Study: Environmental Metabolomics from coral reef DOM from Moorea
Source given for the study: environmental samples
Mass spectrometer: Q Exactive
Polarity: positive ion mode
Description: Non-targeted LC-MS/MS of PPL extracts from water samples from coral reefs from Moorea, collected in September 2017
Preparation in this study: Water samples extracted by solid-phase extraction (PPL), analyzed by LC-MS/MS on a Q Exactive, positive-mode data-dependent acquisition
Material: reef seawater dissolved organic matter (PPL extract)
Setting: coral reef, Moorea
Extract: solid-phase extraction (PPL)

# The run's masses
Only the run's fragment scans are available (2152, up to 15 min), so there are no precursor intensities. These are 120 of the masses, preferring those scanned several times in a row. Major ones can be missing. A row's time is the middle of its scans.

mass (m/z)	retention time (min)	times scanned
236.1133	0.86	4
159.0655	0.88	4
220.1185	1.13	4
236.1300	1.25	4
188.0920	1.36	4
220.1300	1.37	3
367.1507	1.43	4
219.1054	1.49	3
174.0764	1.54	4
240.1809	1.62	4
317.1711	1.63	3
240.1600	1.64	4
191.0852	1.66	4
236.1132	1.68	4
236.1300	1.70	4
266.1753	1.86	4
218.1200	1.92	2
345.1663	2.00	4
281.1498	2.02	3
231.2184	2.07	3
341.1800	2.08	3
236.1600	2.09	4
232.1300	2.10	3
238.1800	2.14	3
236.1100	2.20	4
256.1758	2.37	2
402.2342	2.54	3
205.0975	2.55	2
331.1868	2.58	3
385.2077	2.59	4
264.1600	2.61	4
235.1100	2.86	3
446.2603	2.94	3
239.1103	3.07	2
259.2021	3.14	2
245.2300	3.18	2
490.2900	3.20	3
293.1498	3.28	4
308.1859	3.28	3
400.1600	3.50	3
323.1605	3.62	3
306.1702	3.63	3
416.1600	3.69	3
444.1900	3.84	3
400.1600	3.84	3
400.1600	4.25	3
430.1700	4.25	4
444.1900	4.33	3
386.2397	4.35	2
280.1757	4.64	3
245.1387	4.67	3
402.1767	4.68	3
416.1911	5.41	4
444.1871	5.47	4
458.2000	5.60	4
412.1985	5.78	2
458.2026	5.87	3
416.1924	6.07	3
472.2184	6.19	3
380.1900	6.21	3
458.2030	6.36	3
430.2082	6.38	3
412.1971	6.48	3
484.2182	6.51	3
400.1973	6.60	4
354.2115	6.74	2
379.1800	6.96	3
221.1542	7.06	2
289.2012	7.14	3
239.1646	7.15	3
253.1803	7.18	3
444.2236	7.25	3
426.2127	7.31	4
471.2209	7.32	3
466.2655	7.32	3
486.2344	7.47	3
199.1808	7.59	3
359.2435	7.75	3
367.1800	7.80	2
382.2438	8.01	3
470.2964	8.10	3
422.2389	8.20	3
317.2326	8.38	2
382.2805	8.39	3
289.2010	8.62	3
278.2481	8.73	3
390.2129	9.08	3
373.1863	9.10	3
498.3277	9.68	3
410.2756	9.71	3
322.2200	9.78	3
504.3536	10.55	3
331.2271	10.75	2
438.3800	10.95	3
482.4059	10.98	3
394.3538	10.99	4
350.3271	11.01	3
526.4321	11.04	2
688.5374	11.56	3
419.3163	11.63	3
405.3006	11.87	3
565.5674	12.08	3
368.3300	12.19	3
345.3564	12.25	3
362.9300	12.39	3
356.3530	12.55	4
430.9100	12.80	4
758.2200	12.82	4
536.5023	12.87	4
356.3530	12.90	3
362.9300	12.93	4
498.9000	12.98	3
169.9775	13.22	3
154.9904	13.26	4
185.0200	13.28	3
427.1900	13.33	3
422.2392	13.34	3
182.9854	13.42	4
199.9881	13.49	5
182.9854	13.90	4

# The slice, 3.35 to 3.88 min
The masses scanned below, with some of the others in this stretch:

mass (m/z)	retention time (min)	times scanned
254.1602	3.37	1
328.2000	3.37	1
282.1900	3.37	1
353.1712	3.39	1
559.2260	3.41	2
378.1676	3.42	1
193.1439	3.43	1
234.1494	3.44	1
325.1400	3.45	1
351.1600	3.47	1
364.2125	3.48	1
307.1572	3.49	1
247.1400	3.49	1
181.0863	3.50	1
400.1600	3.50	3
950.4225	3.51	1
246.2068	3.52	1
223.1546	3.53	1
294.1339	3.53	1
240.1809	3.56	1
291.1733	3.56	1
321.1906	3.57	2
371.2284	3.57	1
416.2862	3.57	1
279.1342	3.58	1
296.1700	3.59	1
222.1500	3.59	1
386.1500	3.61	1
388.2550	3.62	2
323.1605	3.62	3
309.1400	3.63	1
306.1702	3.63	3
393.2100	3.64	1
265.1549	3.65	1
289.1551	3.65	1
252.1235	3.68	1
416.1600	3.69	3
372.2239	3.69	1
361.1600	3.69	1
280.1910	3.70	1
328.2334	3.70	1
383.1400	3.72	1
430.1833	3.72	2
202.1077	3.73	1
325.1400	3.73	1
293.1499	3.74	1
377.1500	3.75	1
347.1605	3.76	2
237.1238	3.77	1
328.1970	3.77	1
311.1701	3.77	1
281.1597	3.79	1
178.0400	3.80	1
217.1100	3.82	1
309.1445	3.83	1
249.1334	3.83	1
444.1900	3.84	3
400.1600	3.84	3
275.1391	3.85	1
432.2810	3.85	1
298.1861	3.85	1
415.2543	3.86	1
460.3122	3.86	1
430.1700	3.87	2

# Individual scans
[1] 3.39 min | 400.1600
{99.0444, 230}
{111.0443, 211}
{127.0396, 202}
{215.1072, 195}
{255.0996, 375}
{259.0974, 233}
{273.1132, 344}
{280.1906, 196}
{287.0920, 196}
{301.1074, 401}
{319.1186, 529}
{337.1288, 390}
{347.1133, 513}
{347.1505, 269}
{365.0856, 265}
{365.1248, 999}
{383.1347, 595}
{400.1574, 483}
C18H26NO9+; most likely C18H22O9 as [M+NH4]+. No structure assigned. (p = 0.94).
Annotated peaks:
  99.0444 C5H7O2+
  111.0443 C6H7O2+
  127.0396 C6H7O3+
  215.1072 C14H15O2+
  259.0974 C15H15O4+
  273.1132 C16H17O4+
  287.0920 C16H15O5+
  301.1074 C17H17O5+
  319.1186 C17H19O6+
  337.1288 C17H21O7+
  347.1133 C18H19O7+
  365.1248 C18H21O8+
  383.1347 C18H23O9+
  400.1574 C18H26NO9+ precursor

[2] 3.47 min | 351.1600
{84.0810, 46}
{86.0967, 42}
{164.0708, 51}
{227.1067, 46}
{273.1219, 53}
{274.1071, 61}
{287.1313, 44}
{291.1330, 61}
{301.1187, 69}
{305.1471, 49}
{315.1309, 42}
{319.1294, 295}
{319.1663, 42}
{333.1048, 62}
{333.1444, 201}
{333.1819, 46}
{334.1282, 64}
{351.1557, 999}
Fragments with one fitting formula: 86.0967 C5H12N+, 84.0810 C5H10N+. No formula scored well. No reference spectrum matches.

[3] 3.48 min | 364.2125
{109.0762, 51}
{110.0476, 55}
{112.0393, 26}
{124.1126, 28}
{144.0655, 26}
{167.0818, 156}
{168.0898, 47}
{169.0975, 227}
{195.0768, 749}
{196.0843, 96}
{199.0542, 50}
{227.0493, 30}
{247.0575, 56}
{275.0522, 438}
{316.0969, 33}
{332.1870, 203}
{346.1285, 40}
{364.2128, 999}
Best ion formula, uncertain: C20H30NO5+. This scan alone may not settle the call. Some main peaks are unassigned, so the spectrum may be mixed.

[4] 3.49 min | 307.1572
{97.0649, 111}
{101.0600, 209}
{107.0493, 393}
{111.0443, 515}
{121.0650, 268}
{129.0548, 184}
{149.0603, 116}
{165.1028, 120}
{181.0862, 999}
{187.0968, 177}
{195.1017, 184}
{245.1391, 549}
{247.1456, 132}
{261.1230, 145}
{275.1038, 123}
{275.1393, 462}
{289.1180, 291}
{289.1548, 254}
Fragments with one fitting formula: 165.1028 C9H13N2O+, 129.0548 C6H9O3+, 121.0650 C8H9O+, 107.0493 C7H7O+, 101.0600 C5H9O2+, 97.0649 C6H9O+. No formula scored well. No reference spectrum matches.

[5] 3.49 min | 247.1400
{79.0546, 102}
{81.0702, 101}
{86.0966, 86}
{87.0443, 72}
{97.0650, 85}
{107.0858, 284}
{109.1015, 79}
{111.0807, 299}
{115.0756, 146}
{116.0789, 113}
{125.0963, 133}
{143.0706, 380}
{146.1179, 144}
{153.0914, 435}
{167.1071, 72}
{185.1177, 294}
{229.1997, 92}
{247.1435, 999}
Fragments with one fitting formula: 146.1179 C7H16NO2+, 125.0963 C8H13O+, 115.0756 C6H11O2+, 111.0807 C7H11O+, 109.1015 C8H13+, 107.0858 C8H11+, 97.0650 C6H9O+, 87.0443 C4H7O2+, 86.0966 C5H12N+. Ranked ion formulas (unconfirmed): C9H19N4O4+, score 0.17. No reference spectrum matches.

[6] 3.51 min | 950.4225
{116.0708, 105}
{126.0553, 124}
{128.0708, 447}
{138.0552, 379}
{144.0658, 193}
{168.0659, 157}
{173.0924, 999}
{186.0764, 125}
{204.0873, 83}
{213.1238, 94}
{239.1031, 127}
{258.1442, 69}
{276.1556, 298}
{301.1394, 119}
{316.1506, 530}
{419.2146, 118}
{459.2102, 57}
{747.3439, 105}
C39H64N7O20+; most likely C39H63N7O20 as [M+H]+. No structure assigned. (p = 0.99). Likely class: Carboxylic acids and derivatives.
Annotated peaks:
  116.0708 C5H10NO2+
  126.0553 C6H8NO2+
  128.0708 C6H10NO2+
  138.0552 C7H8NO2+
  144.0658 C6H10NO3+
  168.0659 C8H10NO3+
  173.0924 C7H13N2O3+
  186.0764 C8H12NO4+
  213.1238 C10H17N2O3+
  239.1031 C11H15N2O4+
  276.1556 C11H22N3O5+
  301.1394 C13H21N2O6+
  316.1506 C13H22N3O6+
  419.2146 C17H31N4O8+

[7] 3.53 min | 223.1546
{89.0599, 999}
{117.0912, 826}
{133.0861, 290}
Ion formula C10H23O5+; adduct and structure open. (p = 1.00). Likely class: Organooxygen compounds.
Annotated peaks:
  89.0599 C4H9O2+
  117.0912 C6H13O2+
  133.0861 C6H13O3+

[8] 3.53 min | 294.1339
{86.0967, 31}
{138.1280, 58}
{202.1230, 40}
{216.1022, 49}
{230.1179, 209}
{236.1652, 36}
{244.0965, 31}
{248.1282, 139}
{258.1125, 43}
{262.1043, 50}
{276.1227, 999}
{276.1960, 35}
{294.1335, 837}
C15H20NO5+; most likely C15H19NO5 as [M+H]+. No structure assigned. (p = 0.91).
Annotated peaks:
  138.1280 C9H16N+
  216.1022 C13H14NO2+
  230.1179 C14H16NO2+
  248.1282 C14H18NO3+
  258.1125 C15H16NO3+
  276.1227 C15H18NO4+
  294.1335 C15H20NO5+ precursor

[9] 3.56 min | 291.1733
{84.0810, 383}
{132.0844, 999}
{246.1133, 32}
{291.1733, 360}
C13H27N2O3S+; most likely C13H26N2O3S as [M+H]+. No structure assigned. (p = 0.99). Likely class: Carboxylic acids and derivatives.
Annotated peaks:
  84.0810 C5H10N+
  132.0844 C6H14NS+
  291.1733 C13H27N2O3S+ precursor

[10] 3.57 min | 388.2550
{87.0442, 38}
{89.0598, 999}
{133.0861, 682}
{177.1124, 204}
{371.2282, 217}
[M+NH4]+ of C16H34O9: Octaethylene glycol, OCCOCCOCCOCCOCCOCCOCCOCCO. (p = 0.91). Likely class: Organooxygen compounds.
Structure candidates for C16H34O9 [M+NH4]+, most likely first:
  Octaethylene glycol, OCCOCCOCCOCCOCCOCCOCCOCCO (91%)
  not listed (9%)
Annotated peaks:
  89.0598 C4H9O2+ (piece *CCOCCO)
  133.0861 C6H13O3+ (piece *CCOCCOCCO)
  177.1124 C8H17O4+ (piece *CCOCCOCCOCCO)
  371.2282 C16H35O9+

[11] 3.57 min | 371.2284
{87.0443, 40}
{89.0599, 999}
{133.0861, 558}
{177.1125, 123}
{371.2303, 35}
Elutes with scan 10, and the two masses fit one molecule, C16H34O9, as [M+NH4]+ there and [M+H]+ here. The ion is then C16H35O9+.
Annotated peaks:
  87.0443 C4H7O2+
  89.0599 C4H9O2+
  133.0861 C6H13O3+
  177.1125 C8H17O4+
  371.2303 C16H35O9+ precursor

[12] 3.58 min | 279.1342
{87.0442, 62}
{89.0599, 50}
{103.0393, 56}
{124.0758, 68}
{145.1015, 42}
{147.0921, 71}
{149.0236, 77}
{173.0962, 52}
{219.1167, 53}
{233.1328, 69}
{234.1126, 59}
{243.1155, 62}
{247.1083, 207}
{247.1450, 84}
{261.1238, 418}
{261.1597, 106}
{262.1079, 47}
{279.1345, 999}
Ion formula C14H19N2O4+; adduct and structure open. (p = 0.91).
Annotated peaks:
  87.0442 C4H7O2+
  103.0393 C4H7O3+
  124.0758 C7H10NO+
  145.1015 C11H13+
  147.0921 C9H11N2+
  149.0236 C8H5O3+
  173.0962 C12H13O+
  234.1126 C13H16NO3+
  247.1083 C13H15N2O3+
  261.1238 C14H17N2O3+
  262.1079 C14H16NO4+
  279.1345 C14H19N2O4+ precursor

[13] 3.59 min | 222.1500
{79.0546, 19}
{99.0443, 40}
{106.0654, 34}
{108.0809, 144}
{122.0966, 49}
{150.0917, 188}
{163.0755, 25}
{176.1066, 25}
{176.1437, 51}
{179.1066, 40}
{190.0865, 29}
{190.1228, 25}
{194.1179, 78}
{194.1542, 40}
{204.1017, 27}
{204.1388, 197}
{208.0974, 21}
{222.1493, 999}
Ion formula C13H20NO2+; adduct and structure open. (p = 1.00).
Annotated peaks:
  79.0546 C6H7+
  99.0443 C5H7O2+
  106.0654 C7H8N+
  108.0809 C7H10N+
  122.0966 C8H12N+
  150.0917 C9H12NO+
  163.0755 C10H11O2+
  176.1066 C11H14NO+
  176.1437 C12H18N+
  179.1066 C11H15O2+
  190.1228 C12H16NO+
  194.1179 C11H16NO2+
  194.1542 C12H20NO+
  204.1388 C13H18NO+
  222.1493 C13H20NO2+ precursor

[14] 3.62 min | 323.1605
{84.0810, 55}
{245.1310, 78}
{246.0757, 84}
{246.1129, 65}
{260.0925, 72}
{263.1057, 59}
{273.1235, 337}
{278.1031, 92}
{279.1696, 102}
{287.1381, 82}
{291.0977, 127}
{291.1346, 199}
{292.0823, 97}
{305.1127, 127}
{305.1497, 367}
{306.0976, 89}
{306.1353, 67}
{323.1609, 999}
Ion formula C16H23N2O5+; adduct and structure open. (p = 0.98).
Annotated peaks:
  84.0810 C5H10N+
  246.0757 C13H12NO4+
  246.1129 C14H16NO3+
  260.0925 C14H14NO4+
  273.1235 C15H17N2O3+
  278.1031 C14H16NO5+
  291.1346 C15H19N2O4+
  305.1497 C16H21N2O4+
  323.1609 C16H23N2O5+ precursor

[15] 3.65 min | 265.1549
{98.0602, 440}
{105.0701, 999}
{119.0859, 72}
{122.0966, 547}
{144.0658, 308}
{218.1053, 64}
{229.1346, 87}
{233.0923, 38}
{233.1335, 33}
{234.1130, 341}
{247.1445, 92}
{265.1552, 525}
Ion formula C14H21N2O3+; adduct and structure open. (p = 1.00). Likely class: Carboxylic acids and derivatives.
Annotated peaks:
  98.0602 C5H8NO+
  105.0701 C8H9+
  119.0859 C9H11+
  122.0966 C8H12N+
  144.0658 C6H10NO3+
  229.1346 C14H17N2O+
  234.1130 C13H16NO3+
  247.1445 C14H19N2O2+
  265.1552 C14H21N2O3+ precursor

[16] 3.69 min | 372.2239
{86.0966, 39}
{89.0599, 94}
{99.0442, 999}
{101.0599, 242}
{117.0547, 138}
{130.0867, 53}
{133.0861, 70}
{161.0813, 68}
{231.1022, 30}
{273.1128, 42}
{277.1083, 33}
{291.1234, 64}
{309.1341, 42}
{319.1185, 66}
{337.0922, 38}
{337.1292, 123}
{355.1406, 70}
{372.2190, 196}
C15H34NO9+; most likely C15H30O9 as [M+NH4]+. No structure assigned. (p = 0.96). Likely class: Carboxylic acids and derivatives.
Annotated peaks:
  89.0599 C4H9O2+
  99.0442 C5H7O2+
  101.0599 C5H9O2+
  117.0547 C5H9O3+
  133.0861 C6H13O3+
  161.0813 C7H13O4+
  372.2190 C15H34NO9+ precursor

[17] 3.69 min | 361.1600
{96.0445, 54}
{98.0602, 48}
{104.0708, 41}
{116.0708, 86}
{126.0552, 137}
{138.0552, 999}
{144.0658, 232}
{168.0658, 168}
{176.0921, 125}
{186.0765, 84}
Best ion formula, uncertain: C15H25N2O8+. (p = 0.62).
Structure candidates, most likely first:
  COC(=O)C(C)NC(=O)C(C)OC1C(O)C2COC(O2)C1NC(C)=O as [M+H]+ (in silico) (9%)
  COC(=O)C(C)NC(=O)C(C)OC1C(O)C(CO)OC(O)C1NC(C)=O as [M+H-H2O]+ (in silico) (4%)
  not listed (87%)
Annotated peaks:
  96.0445 C5H6NO+
  98.0602 C5H8NO+
  104.0708 C4H10NO2+
  116.0708 C5H10NO2+
  126.0552 C6H8NO2+
  138.0552 C7H8NO2+
  144.0658 C6H10NO3+
  168.0658 C8H10NO3+
  176.0921 C7H14NO4+
  186.0765 C8H12NO4+

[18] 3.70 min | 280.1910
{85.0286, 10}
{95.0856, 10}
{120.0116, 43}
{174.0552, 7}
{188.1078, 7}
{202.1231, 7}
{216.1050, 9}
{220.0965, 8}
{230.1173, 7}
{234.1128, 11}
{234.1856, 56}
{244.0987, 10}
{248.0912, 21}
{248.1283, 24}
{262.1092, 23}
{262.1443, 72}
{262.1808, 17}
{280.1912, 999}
Ion formula C16H26NO3+; adduct and structure open. This scan alone may not settle the call.

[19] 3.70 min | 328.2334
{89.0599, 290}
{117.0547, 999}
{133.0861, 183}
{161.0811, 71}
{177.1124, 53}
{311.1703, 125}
Best ion formula, uncertain: C14H34NO7+. (p = 0.54).
Annotated peaks:
  89.0599 C4H9O2+
  117.0547 C5H9O3+
  133.0861 C6H13O3+
  161.0811 C7H13O4+
  177.1124 C8H17O4+

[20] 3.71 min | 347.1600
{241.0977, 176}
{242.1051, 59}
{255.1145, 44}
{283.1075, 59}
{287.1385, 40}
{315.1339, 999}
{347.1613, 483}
Tentatively COc1cc(-c2nc3c(n2O)C(=O)CC(C)(C)C3)cc(OC)c1OC or a related isomer (C18H22N2O5, [M+H]+). (p = 0.52).
Annotated peaks:
  241.0977 C14H13N2O2+
  283.1075 C16H15N2O3+
  287.1385 C16H19N2O3+
  315.1339 C17H19N2O4+
  347.1613 C18H23N2O5+ precursor

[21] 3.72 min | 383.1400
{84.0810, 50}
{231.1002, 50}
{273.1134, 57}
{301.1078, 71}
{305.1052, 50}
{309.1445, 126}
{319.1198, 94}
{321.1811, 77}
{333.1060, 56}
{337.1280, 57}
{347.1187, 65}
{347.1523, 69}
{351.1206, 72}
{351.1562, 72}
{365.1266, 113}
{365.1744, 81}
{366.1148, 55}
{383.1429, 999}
Reads as calcium adduct ion (CaC12H29N3O6S+). (p = 0.58)

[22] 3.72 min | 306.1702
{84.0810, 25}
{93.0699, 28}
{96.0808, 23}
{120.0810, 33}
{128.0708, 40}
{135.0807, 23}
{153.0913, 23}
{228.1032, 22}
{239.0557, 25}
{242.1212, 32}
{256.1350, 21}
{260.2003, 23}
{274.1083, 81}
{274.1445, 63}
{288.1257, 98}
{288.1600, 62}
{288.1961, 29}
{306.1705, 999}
C17H24NO4+; most likely C17H23NO4 as [M+H]+. No structure assigned. (p = 0.73).
Annotated peaks:
  84.0810 C5H10N+
  93.0699 C7H9+
  96.0808 C6H10N+
  120.0810 C8H10N+
  128.0708 C6H10NO2+
  135.0807 C9H11O+
  153.0913 C9H13O2+
  228.1032 C14H14NO2+
  274.1445 C16H20NO3+
  288.1600 C17H22NO3+
  306.1705 C17H24NO4+ precursor

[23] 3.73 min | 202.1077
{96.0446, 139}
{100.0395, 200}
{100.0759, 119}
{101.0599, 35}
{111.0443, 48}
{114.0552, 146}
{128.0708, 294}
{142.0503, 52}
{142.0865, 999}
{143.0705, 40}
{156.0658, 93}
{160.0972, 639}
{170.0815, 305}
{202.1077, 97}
Ion formula C9H16NO4+; adduct and structure open. (p = 1.00).
Annotated peaks:
  96.0446 C5H6NO+
  100.0395 C4H6NO2+
  100.0759 C5H10NO+
  111.0443 C6H7O2+
  114.0552 C5H8NO2+
  128.0708 C6H10NO2+
  142.0503 C6H8NO3+
  142.0865 C7H12NO2+
  143.0705 C7H11O3+
  156.0658 C7H10NO3+
  160.0972 C7H14NO3+
  170.0815 C8H12NO3+
  202.1077 C9H16NO4+ precursor

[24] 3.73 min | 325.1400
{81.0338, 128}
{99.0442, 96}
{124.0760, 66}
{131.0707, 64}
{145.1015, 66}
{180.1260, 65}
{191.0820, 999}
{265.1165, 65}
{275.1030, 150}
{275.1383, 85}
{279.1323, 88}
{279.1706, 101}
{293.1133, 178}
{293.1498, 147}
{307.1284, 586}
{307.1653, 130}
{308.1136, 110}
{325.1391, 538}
[M+H]+ of C15H20N2O6; probably Quinoxalinedione + 2Methyl +, Cc1cc2[nH]c(=O)c(=O)n(CC(O)C(O)C(O)CO)c2cc1C or a near isomer. (p = 0.75).
Structure candidates for C15H20N2O6 [M+H]+, most likely first:
  Quinoxalinedione + 2Methyl +, Cc1cc2[nH]c(=O)c(=O)n(CC(O)C(O)C(O)CO)c2cc1C (26%)
  not listed (74%)
Annotated peaks:
  81.0338 C5H5O+
  99.0442 C5H7O2+
  124.0760 C7H10NO+
  131.0707 C6H11O3+
  145.1015 C11H13+
  191.0820 C10H11N2O2+
  275.1030 C14H15N2O4+
  293.1133 C14H17N2O5+
  307.1284 C15H19N2O5+
  308.1136 C15H18NO6+
  325.1391 C15H21N2O6+ precursor

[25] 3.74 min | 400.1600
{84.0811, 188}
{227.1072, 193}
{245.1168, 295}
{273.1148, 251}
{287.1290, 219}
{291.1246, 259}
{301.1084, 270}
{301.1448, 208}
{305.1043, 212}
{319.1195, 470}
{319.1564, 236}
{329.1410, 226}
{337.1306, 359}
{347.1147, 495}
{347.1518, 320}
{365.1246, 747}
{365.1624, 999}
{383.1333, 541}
C18H26NO9+; most likely C18H22O9 as [M+NH4]+. No structure assigned. (p = 0.97).
Annotated peaks:
  227.1072 C15H15O2+
  245.1168 C15H17O3+
  287.1290 C17H19O4+
  301.1084 C17H17O5+
  365.1246 C18H21O8+
  383.1333 C18H23O9+

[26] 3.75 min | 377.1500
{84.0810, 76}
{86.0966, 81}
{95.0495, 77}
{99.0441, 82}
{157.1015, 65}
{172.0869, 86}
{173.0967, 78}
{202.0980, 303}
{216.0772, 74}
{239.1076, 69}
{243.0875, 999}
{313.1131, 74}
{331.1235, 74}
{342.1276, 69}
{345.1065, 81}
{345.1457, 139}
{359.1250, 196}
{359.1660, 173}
Fragments with one fitting formula: 172.0869 C10H10N3+, 157.1015 C12H13+, 99.0441 C5H7O2+, 95.0495 C6H7O+, 86.0966 C5H12N+, 84.0810 C5H10N+. No formula scored well. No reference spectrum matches.

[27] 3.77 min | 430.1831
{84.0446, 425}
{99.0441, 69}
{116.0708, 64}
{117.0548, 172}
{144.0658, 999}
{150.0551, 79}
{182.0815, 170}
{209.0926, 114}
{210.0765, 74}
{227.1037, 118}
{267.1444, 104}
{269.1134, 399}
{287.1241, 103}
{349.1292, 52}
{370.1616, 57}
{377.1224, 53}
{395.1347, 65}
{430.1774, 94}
Best ion formula, uncertain: C18H28N3O9+. (p = 0.54).
Annotated peaks:
  84.0446 C4H6NO+
  99.0441 C5H7O2+
  116.0708 C5H10NO2+
  117.0548 C5H9O3+
  144.0658 C6H10NO3+
  150.0551 C8H8NO2+
  182.0815 C9H12NO3+
  209.0926 C10H13N2O3+
  210.0765 C10H12NO4+
  227.1037 C10H15N2O4+
  267.1444 C11H23O7+
  269.1134 C12H17N2O5+
  287.1241 C12H19N2O6+
  370.1616 C16H24N3O7+

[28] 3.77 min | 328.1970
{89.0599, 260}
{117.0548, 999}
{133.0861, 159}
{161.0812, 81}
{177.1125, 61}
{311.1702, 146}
[M+NH4]+ of C13H26O8, probably COC(=O)COCCOCCOCCOCCOCCO. (p = 0.73). Likely class: Carboxylic acids and derivatives.
Structure candidates for C13H26O8 [M+NH4]+, most likely first:
  COC(=O)COCCOCCOCCOCCOCCO (73%)
  not listed (27%)
Annotated peaks:
  89.0599 C4H9O2+ (piece *CCOCCO)
  117.0548 C5H9O3+
  133.0861 C6H13O3+ (piece *CCOCCOCCO)
  161.0812 C7H13O4+
  177.1125 C8H17O4+ (piece *CCOCCOCCOCCO)
  311.1702 C13H27O8+

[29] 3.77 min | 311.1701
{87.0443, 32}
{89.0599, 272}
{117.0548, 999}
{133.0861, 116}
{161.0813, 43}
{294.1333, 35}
Appears at about the same time as scan 28, and the two masses fit one molecule, C13H26O8, as [M+NH4]+ there and [M+H]+ here. The ion is then C13H27O8+.
Annotated peaks:
  89.0599 C4H9O2+
  117.0548 C5H9O3+
  133.0861 C6H13O3+
  161.0813 C7H13O4+

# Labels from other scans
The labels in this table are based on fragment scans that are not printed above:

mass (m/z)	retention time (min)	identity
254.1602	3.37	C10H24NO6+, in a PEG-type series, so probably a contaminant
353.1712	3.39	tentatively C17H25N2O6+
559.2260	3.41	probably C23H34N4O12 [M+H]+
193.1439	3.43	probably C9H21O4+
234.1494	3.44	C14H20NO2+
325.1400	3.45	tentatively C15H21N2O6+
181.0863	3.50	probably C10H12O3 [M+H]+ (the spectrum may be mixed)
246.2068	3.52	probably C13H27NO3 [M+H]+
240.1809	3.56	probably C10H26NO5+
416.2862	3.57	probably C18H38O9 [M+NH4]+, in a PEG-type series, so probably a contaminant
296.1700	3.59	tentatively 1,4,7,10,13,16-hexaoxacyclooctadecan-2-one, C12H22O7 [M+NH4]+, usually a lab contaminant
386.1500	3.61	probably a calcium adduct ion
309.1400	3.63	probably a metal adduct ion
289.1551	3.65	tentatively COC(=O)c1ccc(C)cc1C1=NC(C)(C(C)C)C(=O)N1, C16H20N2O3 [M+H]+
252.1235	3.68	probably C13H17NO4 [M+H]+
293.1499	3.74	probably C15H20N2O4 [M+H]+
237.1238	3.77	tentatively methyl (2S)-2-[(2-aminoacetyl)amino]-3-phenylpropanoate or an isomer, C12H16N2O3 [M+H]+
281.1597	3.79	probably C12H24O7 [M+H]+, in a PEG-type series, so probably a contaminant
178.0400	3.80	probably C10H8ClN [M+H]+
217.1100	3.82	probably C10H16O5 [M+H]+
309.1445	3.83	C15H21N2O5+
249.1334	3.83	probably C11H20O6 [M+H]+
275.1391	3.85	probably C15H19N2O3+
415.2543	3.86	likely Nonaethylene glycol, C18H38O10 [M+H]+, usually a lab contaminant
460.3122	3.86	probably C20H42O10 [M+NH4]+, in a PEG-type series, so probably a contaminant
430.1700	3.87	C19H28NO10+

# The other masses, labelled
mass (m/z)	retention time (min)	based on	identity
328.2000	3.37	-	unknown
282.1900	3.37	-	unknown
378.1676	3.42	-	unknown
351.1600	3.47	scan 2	unknown
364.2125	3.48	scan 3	tentatively C20H30NO5+ (the spectrum may be mixed)
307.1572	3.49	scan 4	unknown
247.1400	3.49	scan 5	unknown
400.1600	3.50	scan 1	probably C18H22O9 [M+NH4]+
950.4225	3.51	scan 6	probably C39H63N7O20 [M+H]+
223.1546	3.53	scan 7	C10H23O5+
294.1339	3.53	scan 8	probably C15H19NO5 [M+H]+
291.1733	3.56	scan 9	probably C13H26N2O3S [M+H]+
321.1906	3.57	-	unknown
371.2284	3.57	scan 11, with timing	probably [M+H]+ of the molecule that gives 388.2550 (Octaethylene glycol), usually a lab contaminant
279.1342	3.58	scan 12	C14H19N2O4+
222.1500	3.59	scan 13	C13H20NO2+
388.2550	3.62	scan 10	Octaethylene glycol, C16H34O9 [M+NH4]+, usually a lab contaminant
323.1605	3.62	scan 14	C16H23N2O5+
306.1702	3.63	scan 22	probably C17H23NO4 [M+H]+
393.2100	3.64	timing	probably [M+Na]+ of the molecule that gives 388.2550 (Octaethylene glycol), usually a lab contaminant
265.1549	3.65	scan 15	C14H21N2O3+
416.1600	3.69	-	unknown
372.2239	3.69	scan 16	probably C15H30O9 [M+NH4]+, in a PEG-type series, so probably a contaminant
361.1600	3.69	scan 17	tentatively C15H25N2O8+
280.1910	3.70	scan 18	probably C16H26NO3+
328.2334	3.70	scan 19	tentatively C14H34NO7+, in a PEG-type series, so probably a contaminant
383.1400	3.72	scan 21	probably a calcium adduct ion
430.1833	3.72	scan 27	tentatively C18H28N3O9+
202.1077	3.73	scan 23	C9H16NO4+
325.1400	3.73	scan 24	likely Quinoxalinedione + 2Methyl + or an isomer, C15H20N2O6 [M+H]+
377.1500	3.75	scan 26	unknown
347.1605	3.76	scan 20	tentatively COc1cc(-c2nc3c(n2O)C(=O)CC(C)(C)C3)cc(OC)c1OC or an isomer, C18H22N2O5 [M+H]+
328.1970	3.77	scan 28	likely COC(=O)COCCOCCOCCOCCOCCO, C13H26O8 [M+NH4]+, usually a lab contaminant
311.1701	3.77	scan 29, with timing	probably [M+H]+ of the molecule that gives 328.1970 (likely COC(=O)COCCOCCOCCOCCOCCO), usually a lab contaminant
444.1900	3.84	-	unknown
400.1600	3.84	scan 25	probably C18H22O9 [M+NH4]+
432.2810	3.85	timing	probably [M+NH4]+ of the molecule that gives 415.2543 (likely Nonaethylene glycol), usually a lab contaminant
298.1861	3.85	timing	probably [M+NH4]+ of the molecule that gives 281.1597 (C12H24O7), in a PEG-type series, so probably a contaminant

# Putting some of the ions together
- At 3.62 min, 3 masses probably come from one molecule, Octaethylene glycol (C16H34O9), usually a lab contaminant: 388.2550 [M+NH4]+, 371.2284 [M+H]+ and 393.2100 [M+Na]+.
- At 3.77 min, 2 masses probably come from one molecule, likely COC(=O)COCCOCCOCCOCCOCCO (C13H26O8), usually a lab contaminant: 328.1970 [M+NH4]+ and 311.1701 [M+H]+.
- At 3.79 min, 2 masses probably come from one molecule, C12H24O7, in a PEG-type series, so probably a contaminant: 281.1597 [M+H]+ and 298.1861 [M+NH4]+.
- At 3.86 min, 2 masses probably come from one molecule, likely Nonaethylene glycol (C18H38O10), usually a lab contaminant: 415.2543 [M+H]+ and 432.2810 [M+NH4]+.